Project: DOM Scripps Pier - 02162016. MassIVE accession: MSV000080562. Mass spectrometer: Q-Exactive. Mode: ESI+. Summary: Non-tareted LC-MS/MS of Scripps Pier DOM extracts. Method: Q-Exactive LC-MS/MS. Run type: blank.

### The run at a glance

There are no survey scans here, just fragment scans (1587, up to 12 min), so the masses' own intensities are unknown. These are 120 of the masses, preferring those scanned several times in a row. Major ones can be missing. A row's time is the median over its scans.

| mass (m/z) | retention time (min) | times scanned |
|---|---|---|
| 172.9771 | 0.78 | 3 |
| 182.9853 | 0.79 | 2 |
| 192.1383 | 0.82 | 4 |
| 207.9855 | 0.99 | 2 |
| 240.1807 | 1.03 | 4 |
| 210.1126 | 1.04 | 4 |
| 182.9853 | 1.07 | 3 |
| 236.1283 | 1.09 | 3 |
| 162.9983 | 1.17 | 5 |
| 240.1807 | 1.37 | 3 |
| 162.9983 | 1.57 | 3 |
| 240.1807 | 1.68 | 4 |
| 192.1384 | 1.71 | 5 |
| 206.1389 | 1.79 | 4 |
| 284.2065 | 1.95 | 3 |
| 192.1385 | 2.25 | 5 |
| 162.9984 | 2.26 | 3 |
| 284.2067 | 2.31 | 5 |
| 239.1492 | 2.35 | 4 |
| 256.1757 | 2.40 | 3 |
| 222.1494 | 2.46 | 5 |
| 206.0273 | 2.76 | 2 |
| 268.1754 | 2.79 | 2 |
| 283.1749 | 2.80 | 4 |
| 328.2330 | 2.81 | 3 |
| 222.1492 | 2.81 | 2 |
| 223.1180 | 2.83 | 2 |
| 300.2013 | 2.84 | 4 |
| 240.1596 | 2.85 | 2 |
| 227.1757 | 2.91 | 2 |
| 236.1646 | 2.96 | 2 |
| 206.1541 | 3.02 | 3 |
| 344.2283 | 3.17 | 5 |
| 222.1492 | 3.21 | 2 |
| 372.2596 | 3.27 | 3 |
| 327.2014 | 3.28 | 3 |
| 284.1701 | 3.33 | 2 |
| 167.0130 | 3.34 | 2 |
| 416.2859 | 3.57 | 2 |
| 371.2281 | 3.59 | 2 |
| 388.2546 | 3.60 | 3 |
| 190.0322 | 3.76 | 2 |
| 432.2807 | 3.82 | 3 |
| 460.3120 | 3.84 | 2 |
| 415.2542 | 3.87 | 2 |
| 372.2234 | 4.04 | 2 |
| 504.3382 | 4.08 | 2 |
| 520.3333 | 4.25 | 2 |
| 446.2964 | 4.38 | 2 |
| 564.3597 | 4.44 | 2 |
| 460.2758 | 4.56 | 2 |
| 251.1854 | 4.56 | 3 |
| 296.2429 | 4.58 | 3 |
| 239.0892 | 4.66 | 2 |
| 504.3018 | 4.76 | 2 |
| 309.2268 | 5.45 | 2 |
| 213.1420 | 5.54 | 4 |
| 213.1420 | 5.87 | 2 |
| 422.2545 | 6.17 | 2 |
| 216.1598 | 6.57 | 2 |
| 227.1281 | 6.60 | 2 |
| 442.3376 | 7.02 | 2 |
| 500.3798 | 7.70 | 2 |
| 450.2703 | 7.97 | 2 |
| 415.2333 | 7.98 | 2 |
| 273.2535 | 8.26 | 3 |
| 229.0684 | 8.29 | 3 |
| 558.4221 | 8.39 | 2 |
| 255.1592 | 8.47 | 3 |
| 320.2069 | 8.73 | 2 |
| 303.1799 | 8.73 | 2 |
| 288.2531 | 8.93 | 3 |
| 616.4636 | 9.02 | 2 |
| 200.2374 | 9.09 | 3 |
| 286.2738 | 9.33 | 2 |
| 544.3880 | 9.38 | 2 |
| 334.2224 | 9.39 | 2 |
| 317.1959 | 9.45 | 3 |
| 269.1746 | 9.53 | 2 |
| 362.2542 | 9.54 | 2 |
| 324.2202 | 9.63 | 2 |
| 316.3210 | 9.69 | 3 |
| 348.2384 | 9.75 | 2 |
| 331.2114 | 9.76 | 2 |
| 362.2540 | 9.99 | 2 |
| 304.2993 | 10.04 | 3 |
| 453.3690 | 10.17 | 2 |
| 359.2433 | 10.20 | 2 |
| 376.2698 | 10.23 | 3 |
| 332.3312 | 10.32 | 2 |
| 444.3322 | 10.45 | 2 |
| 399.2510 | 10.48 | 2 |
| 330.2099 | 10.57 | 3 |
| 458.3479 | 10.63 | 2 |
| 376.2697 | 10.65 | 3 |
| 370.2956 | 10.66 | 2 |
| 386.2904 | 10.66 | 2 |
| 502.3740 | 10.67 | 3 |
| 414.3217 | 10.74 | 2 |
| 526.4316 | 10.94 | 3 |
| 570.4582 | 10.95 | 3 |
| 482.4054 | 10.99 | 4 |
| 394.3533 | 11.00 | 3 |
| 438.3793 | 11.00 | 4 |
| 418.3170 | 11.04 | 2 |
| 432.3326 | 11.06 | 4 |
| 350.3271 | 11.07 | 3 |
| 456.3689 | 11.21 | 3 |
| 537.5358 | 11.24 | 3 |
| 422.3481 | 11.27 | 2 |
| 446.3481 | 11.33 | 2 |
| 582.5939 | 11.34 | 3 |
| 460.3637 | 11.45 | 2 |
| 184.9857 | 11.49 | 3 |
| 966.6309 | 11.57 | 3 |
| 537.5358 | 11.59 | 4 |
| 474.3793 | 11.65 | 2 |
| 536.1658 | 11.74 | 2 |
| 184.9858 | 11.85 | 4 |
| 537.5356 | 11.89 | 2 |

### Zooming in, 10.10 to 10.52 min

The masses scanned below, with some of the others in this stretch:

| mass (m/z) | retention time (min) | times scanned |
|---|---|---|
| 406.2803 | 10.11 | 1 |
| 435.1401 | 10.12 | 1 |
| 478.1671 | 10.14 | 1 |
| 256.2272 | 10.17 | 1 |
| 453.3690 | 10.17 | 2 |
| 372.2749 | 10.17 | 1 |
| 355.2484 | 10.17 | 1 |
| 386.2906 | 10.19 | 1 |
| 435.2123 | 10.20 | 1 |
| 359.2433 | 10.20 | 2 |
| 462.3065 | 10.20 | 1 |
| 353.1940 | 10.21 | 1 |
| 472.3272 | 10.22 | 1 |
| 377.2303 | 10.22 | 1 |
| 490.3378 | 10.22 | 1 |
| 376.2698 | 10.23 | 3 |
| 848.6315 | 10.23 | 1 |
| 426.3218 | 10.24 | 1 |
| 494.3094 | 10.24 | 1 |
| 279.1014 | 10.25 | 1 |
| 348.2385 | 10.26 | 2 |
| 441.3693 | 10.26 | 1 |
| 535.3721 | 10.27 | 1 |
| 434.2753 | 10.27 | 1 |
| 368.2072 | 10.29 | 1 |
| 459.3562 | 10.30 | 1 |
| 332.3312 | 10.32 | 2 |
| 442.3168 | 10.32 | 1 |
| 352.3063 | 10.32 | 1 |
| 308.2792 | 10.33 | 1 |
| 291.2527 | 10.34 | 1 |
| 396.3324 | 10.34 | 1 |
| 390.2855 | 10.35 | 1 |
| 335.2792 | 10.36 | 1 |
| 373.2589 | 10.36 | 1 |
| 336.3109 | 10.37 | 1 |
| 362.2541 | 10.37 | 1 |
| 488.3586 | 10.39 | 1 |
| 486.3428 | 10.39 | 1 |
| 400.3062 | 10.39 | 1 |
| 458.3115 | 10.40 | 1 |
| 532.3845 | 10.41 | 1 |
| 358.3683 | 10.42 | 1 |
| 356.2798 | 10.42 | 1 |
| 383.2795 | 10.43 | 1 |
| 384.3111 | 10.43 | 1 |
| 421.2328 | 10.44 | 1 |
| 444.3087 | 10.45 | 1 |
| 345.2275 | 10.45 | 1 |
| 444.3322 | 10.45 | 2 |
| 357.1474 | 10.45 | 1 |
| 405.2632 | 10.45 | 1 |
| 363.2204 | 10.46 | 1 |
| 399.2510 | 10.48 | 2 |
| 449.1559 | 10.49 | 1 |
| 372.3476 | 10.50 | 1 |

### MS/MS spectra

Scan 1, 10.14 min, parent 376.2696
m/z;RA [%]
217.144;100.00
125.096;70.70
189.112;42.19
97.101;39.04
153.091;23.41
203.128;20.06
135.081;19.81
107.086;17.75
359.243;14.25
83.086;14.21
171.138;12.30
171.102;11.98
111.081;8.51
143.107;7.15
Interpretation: Likely formula C19H34O6 ([M+NH4]+, ion C19H38NO6+).
Peaks: m/z 83.086 C6H11+ | m/z 97.101 C7H13+ | m/z 107.086 C8H11+ | m/z 111.081 C7H11O+ | m/z 125.096 C8H13O+ | m/z 135.081 C9H11O+ | m/z 143.107 C8H15O2+ | m/z 153.091 C9H13O2+ | m/z 171.102 C9H15O3+ | m/z 171.138 C10H19O2+ | m/z 189.112 C9H17O4+ | m/z 203.128 C10H19O4+ | m/z 217.144 C11H21O4+ | m/z 359.243 C19H35O6+
Chance of each structure for C19H34O6 [M+NH4]+: CCOC(=O)CCCCCCCC(=O)OCCCCCCCC(=O)O (in silico), p=0.17 | CCOC(=O)CCCCCCCOC(=O)CCCCCCCC(=O)O (in silico), p=0.03 | something else, p=0.80

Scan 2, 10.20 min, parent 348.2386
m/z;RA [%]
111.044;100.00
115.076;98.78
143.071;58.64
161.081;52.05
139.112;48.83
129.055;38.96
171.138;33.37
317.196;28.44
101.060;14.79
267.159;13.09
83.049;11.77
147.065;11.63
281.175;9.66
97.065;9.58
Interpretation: Likely formula C17H30O6 ([M+NH4]+, ion C17H34NO6+).
Peaks: m/z 83.049 C5H7O+ | m/z 97.065 C6H9O+ | m/z 101.060 C5H9O2+ | m/z 111.044 C6H7O2+ | m/z 115.076 C6H11O2+ | m/z 129.055 C6H9O3+ | m/z 139.112 C9H15O+ | m/z 143.071 C7H11O3+ | m/z 147.065 C6H11O4+ | m/z 161.081 C7H13O4+ | m/z 171.138 C10H19O2+ | m/z 267.159 C15H23O4+ | m/z 281.175 C16H25O4+ | m/z 317.196 C16H29O6+

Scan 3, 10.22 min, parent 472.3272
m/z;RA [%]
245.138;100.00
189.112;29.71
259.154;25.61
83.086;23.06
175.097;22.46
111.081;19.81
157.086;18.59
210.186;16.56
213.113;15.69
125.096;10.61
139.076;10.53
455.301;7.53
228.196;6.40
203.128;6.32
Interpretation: Best ion formula, uncertain: C25H46NO7+.
Peaks: m/z 83.086 C6H11+ | m/z 111.081 C7H11O+ | m/z 125.096 C8H13O+ | m/z 139.076 C8H11O2+ | m/z 157.086 C8H13O3+ | m/z 175.097 C8H15O4+ | m/z 189.112 C9H17O4+ | m/z 203.128 C10H19O4+ | m/z 210.186 C13H24NO+ | m/z 213.113 C11H17O4+ | m/z 228.196 C13H26NO2+ | m/z 245.138 C12H21O5+ | m/z 259.154 C13H23O5+ | m/z 455.301 C25H43O7+

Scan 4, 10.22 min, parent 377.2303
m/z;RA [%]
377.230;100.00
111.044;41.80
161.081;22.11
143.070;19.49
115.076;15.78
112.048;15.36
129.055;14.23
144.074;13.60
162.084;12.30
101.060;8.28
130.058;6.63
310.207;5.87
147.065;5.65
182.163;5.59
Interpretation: Likely formula C20H34O5 ([M+Na]+, ion C20H34NaO5+).
Peaks: m/z 101.060 C5H9O2+ | m/z 111.044 C6H7O2+ | m/z 115.076 C6H11O2+ | m/z 129.055 C6H9O3+ | m/z 143.070 C7H11O3+ | m/z 147.065 C6H11O4+ | m/z 161.081 C7H13O4+ | m/z 377.230 precursor

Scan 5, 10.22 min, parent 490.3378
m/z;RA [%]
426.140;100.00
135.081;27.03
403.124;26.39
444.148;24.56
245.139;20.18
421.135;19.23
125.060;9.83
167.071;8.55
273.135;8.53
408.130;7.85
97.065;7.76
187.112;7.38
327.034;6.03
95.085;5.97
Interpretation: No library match. Formula: undetermined. Fragments with one fitting formula: 135.081 C9H11O+, 125.060 C7H9O2+, 97.065 C6H9O+, 95.085 C7H11+.

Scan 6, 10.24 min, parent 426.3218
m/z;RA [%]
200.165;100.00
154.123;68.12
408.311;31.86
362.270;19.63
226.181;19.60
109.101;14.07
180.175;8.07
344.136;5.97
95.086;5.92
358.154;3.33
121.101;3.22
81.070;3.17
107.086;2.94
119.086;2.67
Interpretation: Likely formula C24H43NO5 ([M+H]+, ion C24H44NO5+).
Peaks: m/z 95.086 C7H11+ | m/z 109.101 C8H13+ | m/z 154.123 C9H16NO+ | m/z 180.175 C12H22N+ | m/z 200.165 C11H22NO2+ | m/z 226.181 C13H24NO2+ | m/z 362.270 C22H36NO3+ | m/z 408.311 C24H42NO4+

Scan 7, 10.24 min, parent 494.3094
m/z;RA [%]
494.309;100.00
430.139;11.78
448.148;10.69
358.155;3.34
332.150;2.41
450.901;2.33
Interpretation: Best ion formula, uncertain: C25H45NNaO7+. This ion alone may not settle the call.

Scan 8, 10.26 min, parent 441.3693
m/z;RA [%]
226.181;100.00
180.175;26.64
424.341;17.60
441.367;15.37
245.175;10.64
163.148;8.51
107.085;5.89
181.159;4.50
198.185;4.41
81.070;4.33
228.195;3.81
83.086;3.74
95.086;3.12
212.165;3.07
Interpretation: Formula only (level 4): ion C25H49N2O4+; adduct uncertain.
Peaks: m/z 81.070 C6H9+ | m/z 107.085 C8H11+ | m/z 163.148 C12H19+ | m/z 180.175 C12H22N+ | m/z 181.159 C12H21O+ | m/z 198.185 C12H24NO+ | m/z 226.181 C13H24NO2+ | m/z 245.175 C13H25O4+ | m/z 441.367 precursor

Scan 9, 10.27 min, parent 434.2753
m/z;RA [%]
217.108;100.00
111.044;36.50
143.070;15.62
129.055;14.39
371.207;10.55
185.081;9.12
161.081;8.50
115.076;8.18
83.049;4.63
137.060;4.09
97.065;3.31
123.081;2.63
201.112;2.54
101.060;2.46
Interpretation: Best ion formula, uncertain: C21H40NO8+.
Peaks: m/z 83.049 C5H7O+ | m/z 111.044 C6H7O2+ | m/z 115.076 C6H11O2+ | m/z 129.055 C6H9O3+ | m/z 137.060 C8H9O2+ | m/z 143.070 C7H11O3+ | m/z 161.081 C7H13O4+ | m/z 185.081 C9H13O4+ | m/z 217.108 C10H17O5+ | m/z 371.207 C19H31O7+

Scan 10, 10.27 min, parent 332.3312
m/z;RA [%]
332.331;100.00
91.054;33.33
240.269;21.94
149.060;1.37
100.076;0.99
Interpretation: [M]+ of C23H42N: Benzyl-dimethyl-tetradecylammonium, CCCCCCCCCCCCCC[N+](C)(C)Cc1ccccc1, or an isomer much like it. Class: Benzene and substituted derivatives.
Peaks: m/z 91.054 C7H7+ | m/z 240.269 C16H34N+ | m/z 332.331 precursor

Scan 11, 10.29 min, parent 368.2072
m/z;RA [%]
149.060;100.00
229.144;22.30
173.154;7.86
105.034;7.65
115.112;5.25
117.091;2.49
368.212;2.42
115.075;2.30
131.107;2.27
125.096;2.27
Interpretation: Best ion formula, uncertain: C19H30NO6+.
Peaks: m/z 105.034 C7H5O+ | m/z 115.112 C7H15O+ | m/z 149.060 C9H9O2+ | m/z 173.154 C10H21O2+ | m/z 229.144 C12H21O4+ | m/z 368.212 precursor

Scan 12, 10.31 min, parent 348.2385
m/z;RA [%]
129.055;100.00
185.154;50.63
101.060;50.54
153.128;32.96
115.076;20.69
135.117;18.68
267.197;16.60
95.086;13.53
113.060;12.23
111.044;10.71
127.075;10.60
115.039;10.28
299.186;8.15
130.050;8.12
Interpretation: Tentatively 6-(5-hexoxy-5-oxopentanoyl)oxyhexanoic acid, CCCCCCOC(=O)CCCC(=O)OCCCCCC(=O)O or a related isomer (C17H30O6, [M+NH4]+). Class: Fatty Acyls.
Peaks: m/z 95.086 C7H11+ | m/z 101.060 C5H9O2+ | m/z 111.044 C6H7O2+ | m/z 113.060 C6H9O2+ | m/z 115.039 C5H7O3+ | m/z 115.076 C6H11O2+ | m/z 127.075 C7H11O2+ | m/z 129.055 C6H9O3+ | m/z 135.117 C10H15+ | m/z 153.128 C10H17O+ | m/z 185.154 C11H21O2+ | m/z 267.197 C16H27O3+ | m/z 299.186 C16H27O5+

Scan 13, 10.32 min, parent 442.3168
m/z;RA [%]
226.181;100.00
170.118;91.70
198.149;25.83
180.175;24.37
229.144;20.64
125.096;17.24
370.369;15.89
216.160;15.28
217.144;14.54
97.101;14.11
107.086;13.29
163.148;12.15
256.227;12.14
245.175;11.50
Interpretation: Best ion formula, uncertain: C24H44NO6+.
Peaks: m/z 97.101 C7H13+ | m/z 107.086 C8H11+ | m/z 125.096 C8H13O+ | m/z 163.148 C12H19+ | m/z 170.118 C9H16NO2+ | m/z 180.175 C12H22N+ | m/z 198.149 C11H20NO2+ | m/z 216.160 C11H22NO3+ | m/z 217.144 C11H21O4+ | m/z 226.181 C13H24NO2+ | m/z 229.144 C12H21O4+ | m/z 245.175 C13H25O4+ | m/z 256.227 C15H30NO2+

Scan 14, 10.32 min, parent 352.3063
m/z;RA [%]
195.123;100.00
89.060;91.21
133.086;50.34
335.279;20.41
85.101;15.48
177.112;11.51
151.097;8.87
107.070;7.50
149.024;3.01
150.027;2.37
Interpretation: Likely formula C18H38O5 ([M+NH4]+, ion C18H42NO5+). Class: Organooxygen compounds.
Peaks: m/z 85.101 C6H13+ | m/z 107.070 C4H11O3+ | m/z 151.097 C6H15O4+ | m/z 195.123 C8H19O5+ | m/z 335.279 C18H39O5+
Chance of each structure for C18H38O5 [M+NH4]+: 2-[2-[2-(2-decoxyethoxy)ethoxy]ethoxy]ethanol, CCCCCCCCCCOCCOCCOCCOCCO, p=0.37 | 2-[2-[2-[2-(8-methylnonoxy)ethoxy]ethoxy]ethoxy]ethanol, CC(C)CCCCCCCOCCOCCOCCOCCO, p=0.05 | something else, p=0.58

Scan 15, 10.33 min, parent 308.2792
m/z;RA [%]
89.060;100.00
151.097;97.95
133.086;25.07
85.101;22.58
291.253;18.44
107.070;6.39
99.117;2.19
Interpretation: Tentatively 2-[2-(2-decoxyethoxy)ethoxy]ethanol, CCCCCCCCCCOCCOCCOCCO or a related isomer (C16H34O4, [M+NH4]+). Class: Organooxygen compounds.
Peaks: m/z 85.101 C6H13+ | m/z 107.070 C4H11O3+ | m/z 151.097 C6H15O4+ | m/z 291.253 C16H35O4+

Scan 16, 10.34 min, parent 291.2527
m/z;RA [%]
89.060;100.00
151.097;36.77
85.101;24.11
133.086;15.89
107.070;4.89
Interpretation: Appears at about the same time as scan 15, and the two masses fit one molecule, C16H34O4, as [M+NH4]+ there and [M+H]+ here. So this ion is probably C16H35O4+.
Peaks: m/z 85.101 C6H13+ | m/z 107.070 C4H11O3+ | m/z 151.097 C6H15O4+

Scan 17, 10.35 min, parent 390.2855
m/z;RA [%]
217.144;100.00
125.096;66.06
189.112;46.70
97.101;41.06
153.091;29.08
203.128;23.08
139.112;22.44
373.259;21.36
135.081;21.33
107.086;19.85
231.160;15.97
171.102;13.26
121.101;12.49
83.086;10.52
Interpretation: Likely formula C20H36O6 ([M+NH4]+, ion C20H40NO6+). Class: Fatty Acyls.
Peaks: m/z 83.086 C6H11+ | m/z 97.101 C7H13+ | m/z 107.086 C8H11+ | m/z 121.101 C9H13+ | m/z 125.096 C8H13O+ | m/z 135.081 C9H11O+ | m/z 139.112 C9H15O+ | m/z 153.091 C9H13O2+ | m/z 171.102 C9H15O3+ | m/z 189.112 C9H17O4+ | m/z 203.128 C10H19O4+ | m/z 217.144 C11H21O4+ | m/z 231.160 C12H23O4+ | m/z 373.259 C20H37O6+

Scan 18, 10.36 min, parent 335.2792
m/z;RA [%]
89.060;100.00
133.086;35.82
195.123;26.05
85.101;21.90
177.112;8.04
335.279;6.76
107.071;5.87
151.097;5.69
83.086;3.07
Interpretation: Elutes with scan 14, and the two masses fit one molecule, C18H38O5, as [M+NH4]+ there and [M+H]+ here. The ion is then C18H39O5+.
Peaks: m/z 85.101 C6H13+ | m/z 107.071 C4H11O3+ | m/z 151.097 C6H15O4+ | m/z 195.123 C8H19O5+ | m/z 335.279 precursor

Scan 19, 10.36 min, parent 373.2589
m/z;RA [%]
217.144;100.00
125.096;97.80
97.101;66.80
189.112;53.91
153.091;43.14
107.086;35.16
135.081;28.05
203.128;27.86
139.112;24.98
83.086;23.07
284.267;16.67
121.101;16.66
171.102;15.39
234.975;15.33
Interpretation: Elutes with scan 17, and together they fit one molecule, C20H36O6, as [M+NH4]+ there and [M+H]+ here. So this ion is probably C20H37O6+.
Peaks: m/z 83.086 C6H11+ | m/z 97.101 C7H13+ | m/z 107.086 C8H11+ | m/z 121.101 C9H13+ | m/z 125.096 C8H13O+ | m/z 135.081 C9H11O+ | m/z 139.112 C9H15O+ | m/z 153.091 C9H13O2+ | m/z 171.102 C9H15O3+ | m/z 189.112 C9H17O4+ | m/z 203.128 C10H19O4+ | m/z 217.144 C11H21O4+

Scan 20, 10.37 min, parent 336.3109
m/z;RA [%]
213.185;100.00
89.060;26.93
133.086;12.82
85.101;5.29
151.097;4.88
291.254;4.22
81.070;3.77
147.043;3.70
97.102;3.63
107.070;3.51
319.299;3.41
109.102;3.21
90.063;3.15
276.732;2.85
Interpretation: Best ion formula, uncertain: C18H42NO4+. The call may need more than this one scan. Much of the strong signal is not assigned to this ion.

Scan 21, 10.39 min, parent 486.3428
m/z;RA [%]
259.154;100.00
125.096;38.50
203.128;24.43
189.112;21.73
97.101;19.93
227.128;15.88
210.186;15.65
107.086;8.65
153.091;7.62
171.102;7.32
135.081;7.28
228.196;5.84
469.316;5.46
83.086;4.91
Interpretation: Ion formula C26H48NO7+; adduct and structure open.
Peaks: m/z 83.086 C6H11+ | m/z 97.101 C7H13+ | m/z 107.086 C8H11+ | m/z 125.096 C8H13O+ | m/z 135.081 C9H11O+ | m/z 153.091 C9H13O2+ | m/z 171.102 C9H15O3+ | m/z 189.112 C9H17O4+ | m/z 203.128 C10H19O4+ | m/z 210.186 C13H24NO+ | m/z 227.128 C12H19O4+ | m/z 228.196 C13H26NO2+ | m/z 259.154 C13H23O5+ | m/z 469.316 C26H45O7+

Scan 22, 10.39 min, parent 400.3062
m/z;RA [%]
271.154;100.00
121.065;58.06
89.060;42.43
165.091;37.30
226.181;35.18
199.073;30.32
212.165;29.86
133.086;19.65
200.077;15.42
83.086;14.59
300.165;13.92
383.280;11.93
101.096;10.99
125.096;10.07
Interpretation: Ion formula C22H42NO5+; adduct and structure open.
Peaks: m/z 83.086 C6H11+ | m/z 101.096 C6H13O+ | m/z 121.065 C8H9O+ | m/z 125.096 C8H13O+ | m/z 165.091 C10H13O2+ | m/z 212.165 C12H22NO2+ | m/z 226.181 C13H24NO2+ | m/z 271.154 C14H23O5+ | m/z 383.280 C22H39O5+

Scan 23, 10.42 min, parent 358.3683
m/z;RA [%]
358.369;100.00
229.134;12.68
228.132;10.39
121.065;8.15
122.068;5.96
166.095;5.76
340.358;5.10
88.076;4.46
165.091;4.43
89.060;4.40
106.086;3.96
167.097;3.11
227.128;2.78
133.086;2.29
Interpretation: Best ion formula, uncertain: C22H48NO2+.

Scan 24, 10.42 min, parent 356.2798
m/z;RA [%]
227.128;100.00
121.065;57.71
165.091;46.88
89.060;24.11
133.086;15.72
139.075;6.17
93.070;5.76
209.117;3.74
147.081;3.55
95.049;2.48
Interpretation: Ion formula C20H38NO4+; adduct and structure open. Class: Benzene and substituted derivatives.
Peaks: m/z 93.070 C7H9+ | m/z 121.065 C8H9O+ | m/z 139.075 C8H11O2+ | m/z 165.091 C10H13O2+ | m/z 227.128 C12H19O4+

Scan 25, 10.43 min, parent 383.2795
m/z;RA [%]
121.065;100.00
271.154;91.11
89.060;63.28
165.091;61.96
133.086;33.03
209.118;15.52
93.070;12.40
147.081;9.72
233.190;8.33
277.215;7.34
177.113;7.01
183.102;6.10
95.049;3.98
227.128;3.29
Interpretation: Likely Triton X-45(n=4), CC(C)(C)CC(C)(C)c1ccc(OCCOCCOCCOCCO)cc1 (C22H38O5, [M+H]+). Class: Benzene and substituted derivatives.
Peaks: m/z 93.070 C7H9+ | m/z 121.065 C8H9O+ | m/z 147.081 C10H11O+ | m/z 165.091 C10H13O2+ | m/z 183.102 C10H15O3+ | m/z 209.118 C12H17O3+ | m/z 233.190 C16H25O+ (piece *CCOc1ccc(C(C)(C)CC(C)(C)C)cc1) | m/z 271.154 C14H23O5+ (piece *c1ccc(OCCOCCOCCOCCO)cc1)
Chance of each structure for C22H38O5 [M+H]+: Triton X-45(n=4), CC(C)(C)CC(C)(C)c1ccc(OCCOCCOCCOCCO)cc1, p=0.76 | something else, p=0.24

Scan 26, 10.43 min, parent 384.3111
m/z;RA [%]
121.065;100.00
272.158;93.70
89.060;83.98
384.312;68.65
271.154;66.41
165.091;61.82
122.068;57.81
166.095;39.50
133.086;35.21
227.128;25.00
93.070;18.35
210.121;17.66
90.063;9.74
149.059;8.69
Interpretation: Likely formula C22H38O4 ([M+NH4]+, ion C22H42NO4+).
Peaks: m/z 93.070 C7H9+ | m/z 121.065 C8H9O+ | m/z 149.059 C9H9O2+ | m/z 165.091 C10H13O2+ | m/z 227.128 C12H19O4+ | m/z 384.312 precursor

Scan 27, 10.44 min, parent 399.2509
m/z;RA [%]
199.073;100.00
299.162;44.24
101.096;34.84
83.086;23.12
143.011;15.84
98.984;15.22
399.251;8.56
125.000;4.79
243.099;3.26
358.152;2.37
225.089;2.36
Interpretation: [M+H]+ of Tri(butoxyethyl)phosphate (C18H39O7P); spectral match. CCCCOCCOP(=O)(OCCOCCCC)OCCOCCCC. Class: Organic phosphoric acids and derivatives.
Peaks: m/z 83.086 C6H11+ | m/z 98.984 H4O4P+ | m/z 101.096 C6H13O+ (piece *CCOCCCC) | m/z 125.000 C2H6O4P+ | m/z 143.011 C2H8O5P+ | m/z 199.073 C6H16O5P+ | m/z 225.089 C8H18O5P+ | m/z 243.099 C8H20O6P+ | m/z 299.162 C12H28O6P+ (piece *OP(=O)(OCCOCCCC)OCCOCCCC) | m/z 399.251 precursor

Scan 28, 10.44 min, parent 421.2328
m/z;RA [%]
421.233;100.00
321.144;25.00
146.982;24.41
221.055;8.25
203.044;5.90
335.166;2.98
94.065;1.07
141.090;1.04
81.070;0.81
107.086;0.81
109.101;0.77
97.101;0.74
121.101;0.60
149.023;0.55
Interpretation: Comes out with scan 27, and together they fit one molecule, C18H39O7P, as [M+H]+ there and [M+Na]+ here. That would make the ion C18H39NaO7P+.
Peaks: m/z 141.090 C6H14NaO2+ | m/z 146.982 C2H5NaO4P+ | m/z 203.044 C6H13NaO4P+ | m/z 221.055 C6H15NaO5P+ | m/z 321.144 C12H27NaO6P+ | m/z 421.233 precursor
Chance of each structure for C18H39O7P [M+Na]+: Tri(butoxyethyl)phosphate, CCCCOCCOP(=O)(OCCOCCCC)OCCOCCCC, p=0.17 | something else, p=0.83

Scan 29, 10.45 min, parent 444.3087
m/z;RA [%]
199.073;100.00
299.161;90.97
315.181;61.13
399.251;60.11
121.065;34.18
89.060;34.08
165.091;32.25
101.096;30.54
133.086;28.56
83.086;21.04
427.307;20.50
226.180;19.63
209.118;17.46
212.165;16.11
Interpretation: Best ion formula, uncertain: C20H47NO7P+. A better scan would help confirm this.
Peaks: m/z 83.086 C6H11+ | m/z 89.060 C4H9O2+ | m/z 101.096 C6H13O+ | m/z 121.065 C8H9O+ | m/z 133.086 C6H13O3+ | m/z 165.091 C10H13O2+ | m/z 199.073 C6H16O5P+ | m/z 209.118 C12H17O3+ | m/z 212.165 C12H22NO2+ | m/z 226.180 C13H24NO2+ | m/z 299.161 C12H28O6P+ | m/z 399.251 C18H40O7P+

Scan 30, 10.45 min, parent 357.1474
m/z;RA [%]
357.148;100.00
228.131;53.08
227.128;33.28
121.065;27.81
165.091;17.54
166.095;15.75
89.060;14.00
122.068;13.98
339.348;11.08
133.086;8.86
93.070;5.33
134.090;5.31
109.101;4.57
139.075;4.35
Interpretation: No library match. Formula: undetermined. Fragments with one fitting formula: 133.086 C6H13O3+, 121.065 C8H9O+, 109.101 C8H13+, 93.070 C7H9+, 89.060 C4H9O2+. Possible markers: 133.086 (polyethylene glycol unit), 89.060 (polyethylene glycol unit).

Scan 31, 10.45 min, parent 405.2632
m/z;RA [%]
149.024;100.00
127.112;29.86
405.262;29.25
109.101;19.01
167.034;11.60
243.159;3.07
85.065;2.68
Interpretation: Likely formula C24H36O5 ([M+H]+, ion C24H37O5+).
Peaks: m/z 109.101 C8H13+ | m/z 127.112 C8H15O+ | m/z 149.024 C8H5O3+ | m/z 167.034 C8H7O4+ | m/z 405.262 precursor
Chance of each structure for C24H36O5 [M+H]+: 2-O-octanoyl 1-O-octyl benzene-1,2-dicarboxylate, CCCCCCCCOC(=O)c1ccccc1C(=O)OC(=O)CCCCCCC, p=0.07 | CCCCC(CC)COC(=O)c1ccccc1C(=O)OCC(CC)CCC(C)=O (in silico), p=0.05 | CCCCCCCCOC(=O)c1ccccc1C(=O)OCCCCCCCC=O (in silico), p=0.03 | something else, p=0.85

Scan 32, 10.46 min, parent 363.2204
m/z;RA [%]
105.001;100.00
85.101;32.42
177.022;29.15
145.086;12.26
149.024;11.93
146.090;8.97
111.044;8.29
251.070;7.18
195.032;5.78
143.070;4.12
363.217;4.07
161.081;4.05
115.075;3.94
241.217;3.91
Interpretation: Likely formula C18H34O5S ([M+H]+, ion C18H35O5S+).
Peaks: m/z 85.101 C6H13+ | m/z 105.001 C3H5O2S+ | m/z 111.044 C6H7O2+ | m/z 143.070 C7H11O3+ | m/z 145.086 C7H13O3+ | m/z 161.081 C7H13O4+ | m/z 177.022 C6H9O4S+ | m/z 195.032 C6H11O5S+ | m/z 363.217 precursor

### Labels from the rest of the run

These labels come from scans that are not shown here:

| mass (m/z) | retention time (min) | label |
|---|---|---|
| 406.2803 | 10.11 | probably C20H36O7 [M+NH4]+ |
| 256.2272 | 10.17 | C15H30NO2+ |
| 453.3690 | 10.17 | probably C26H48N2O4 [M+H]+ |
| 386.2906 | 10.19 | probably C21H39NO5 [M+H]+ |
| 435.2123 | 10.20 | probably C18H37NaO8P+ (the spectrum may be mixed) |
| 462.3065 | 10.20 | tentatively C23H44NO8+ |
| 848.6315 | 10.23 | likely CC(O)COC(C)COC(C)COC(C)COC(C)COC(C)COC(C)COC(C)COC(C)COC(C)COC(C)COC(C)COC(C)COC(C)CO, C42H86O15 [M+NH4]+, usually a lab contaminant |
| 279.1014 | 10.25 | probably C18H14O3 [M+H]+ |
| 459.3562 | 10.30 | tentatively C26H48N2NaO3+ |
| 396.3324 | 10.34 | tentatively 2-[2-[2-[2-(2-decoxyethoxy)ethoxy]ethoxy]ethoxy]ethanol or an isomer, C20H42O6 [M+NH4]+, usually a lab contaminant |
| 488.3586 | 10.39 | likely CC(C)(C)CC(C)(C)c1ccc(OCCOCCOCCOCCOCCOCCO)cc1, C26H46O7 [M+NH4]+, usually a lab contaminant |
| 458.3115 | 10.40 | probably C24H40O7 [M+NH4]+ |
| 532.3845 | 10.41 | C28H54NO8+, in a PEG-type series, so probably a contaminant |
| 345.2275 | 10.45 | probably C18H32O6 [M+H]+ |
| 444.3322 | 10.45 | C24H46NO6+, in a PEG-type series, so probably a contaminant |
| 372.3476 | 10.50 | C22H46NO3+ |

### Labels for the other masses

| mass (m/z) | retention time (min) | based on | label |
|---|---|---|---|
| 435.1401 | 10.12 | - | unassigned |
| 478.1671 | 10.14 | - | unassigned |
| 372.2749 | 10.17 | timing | probably [M+NH4]+ of the molecule that gives 377.2303 (C20H34O5) |
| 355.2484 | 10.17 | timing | probably [M+H]+ of the molecule that gives 377.2303 (C20H34O5) |
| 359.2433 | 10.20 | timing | probably [M+H]+ of the molecule that gives 376.2698 (C19H34O6) |
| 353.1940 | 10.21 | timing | probably [M+Na]+ of the molecule that gives 348.2385 (tentatively 6-(5-hexoxy-5-oxopentanoyl)oxyhexanoic acid or an isomer), usually a lab contaminant |
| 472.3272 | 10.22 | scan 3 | tentatively C25H46NO7+ |
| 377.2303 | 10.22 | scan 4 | probably C20H34O5 [M+Na]+ |
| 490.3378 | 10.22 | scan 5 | unassigned |
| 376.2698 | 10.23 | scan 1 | probably C19H34O6 [M+NH4]+ |
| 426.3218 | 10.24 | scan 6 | probably C24H43NO5 [M+H]+ |
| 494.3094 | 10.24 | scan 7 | tentatively C25H45NNaO7+ |
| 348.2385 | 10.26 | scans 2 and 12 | tentatively 6-(5-hexoxy-5-oxopentanoyl)oxyhexanoic acid or an isomer, C17H30O6 [M+NH4]+, usually a lab contaminant |
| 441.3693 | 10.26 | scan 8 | C25H49N2O4+ |
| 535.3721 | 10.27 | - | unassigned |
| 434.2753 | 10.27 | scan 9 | tentatively C21H40NO8+ |
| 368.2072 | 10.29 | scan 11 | tentatively C19H30NO6+ |
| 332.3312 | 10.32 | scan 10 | Benzyl-dimethyl-tetradecylammonium or an isomer, C23H42N [M]+, usually a lab contaminant |
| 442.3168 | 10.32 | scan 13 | tentatively C24H44NO6+ |
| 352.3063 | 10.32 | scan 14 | probably C18H38O5 [M+NH4]+ |
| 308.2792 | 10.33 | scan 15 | tentatively 2-[2-(2-decoxyethoxy)ethoxy]ethanol or an isomer, C16H34O4 [M+NH4]+, usually a lab contaminant |
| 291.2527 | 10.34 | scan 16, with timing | probably [M+H]+ of the molecule that gives 308.2792 (tentatively 2-[2-(2-decoxyethoxy)ethoxy]ethanol or an isomer), usually a lab contaminant |
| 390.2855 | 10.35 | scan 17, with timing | probably [M+NH4]+ of the molecule that gives 373.2589 (C20H36O6) |
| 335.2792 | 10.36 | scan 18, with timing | probably [M+H]+ of the molecule that gives 352.3063 (C18H38O5) |
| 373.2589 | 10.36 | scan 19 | probably C20H36O6 [M+H]+ |
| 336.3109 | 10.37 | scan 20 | tentatively C18H42NO4+ (the spectrum may be mixed) |
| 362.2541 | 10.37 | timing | probably [M+NH4]+ of the molecule that gives 345.2275 (C18H32O6) |
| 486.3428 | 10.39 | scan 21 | C26H48NO7+ |
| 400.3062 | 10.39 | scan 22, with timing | probably [M+NH4]+ of the molecule that gives 383.2795 (likely Triton X-45(n=4)), usually a lab contaminant |
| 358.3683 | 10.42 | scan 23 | tentatively C22H48NO2+ |
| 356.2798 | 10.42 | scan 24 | C20H38NO4+, in a PEG-type series, so probably a contaminant |
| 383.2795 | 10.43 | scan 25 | likely Triton X-45(n=4), C22H38O5 [M+H]+, usually a lab contaminant |
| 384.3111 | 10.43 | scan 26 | probably C22H38O4 [M+NH4]+, in a PEG-type series, so probably a contaminant |
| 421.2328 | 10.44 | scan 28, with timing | probably [M+Na]+ of the molecule that gives 399.2510 (putatively Tri(butoxyethyl)phosphate), usually a lab contaminant |
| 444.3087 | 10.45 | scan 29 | tentatively C20H47NO7P+ |
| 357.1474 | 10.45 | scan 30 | unassigned |
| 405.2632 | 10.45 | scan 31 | probably C24H36O5 [M+H]+ |
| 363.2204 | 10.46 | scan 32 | probably C18H34O5S [M+H]+ |
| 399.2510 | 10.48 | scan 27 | putatively Tri(butoxyethyl)phosphate, C18H39O7P [M+H]+, usually a lab contaminant |
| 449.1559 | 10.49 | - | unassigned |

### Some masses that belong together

- At 10.22 min, 3 masses probably come from one molecule, C20H34O5: 377.2303 [M+Na]+, 355.2484 [M+H]+ and 372.2749 [M+NH4]+.
- At 10.23 min, 2 masses probably come from one molecule, C19H34O6: 376.2698 [M+NH4]+ and 359.2433 [M+H]+.
- At 10.26 min, 2 masses probably come from one molecule, tentatively 6-(5-hexoxy-5-oxopentanoyl)oxyhexanoic acid or an isomer (C17H30O6), usually a lab contaminant: 348.2385 [M+NH4]+ and 353.1940 [M+Na]+.
- At 10.32 min, 2 masses probably come from one molecule, C18H38O5: 352.3063 [M+NH4]+ and 335.2792 [M+H]+.
- At 10.33 min, 2 masses probably come from one molecule, tentatively 2-[2-(2-decoxyethoxy)ethoxy]ethanol or an isomer (C16H34O4), usually a lab contaminant: 308.2792 [M+NH4]+ and 291.2527 [M+H]+.
- At 10.36 min, 2 masses probably come from one molecule, C20H36O6: 373.2589 [M+H]+ and 390.2855 [M+NH4]+.
- At 10.43 min, 2 masses probably come from one molecule, likely Triton X-45(n=4) (C22H38O5), usually a lab contaminant: 383.2795 [M+H]+ and 400.3062 [M+NH4]+.
- At 10.45 min, 2 masses probably come from one molecule, C18H32O6: 345.2275 [M+H]+ and 362.2541 [M+NH4]+.
- At 10.48 min, 2 masses probably come from one molecule, putatively Tri(butoxyethyl)phosphate (C18H39O7P), usually a lab contaminant: 399.2510 [M+H]+ and 421.2328 [M+Na]+.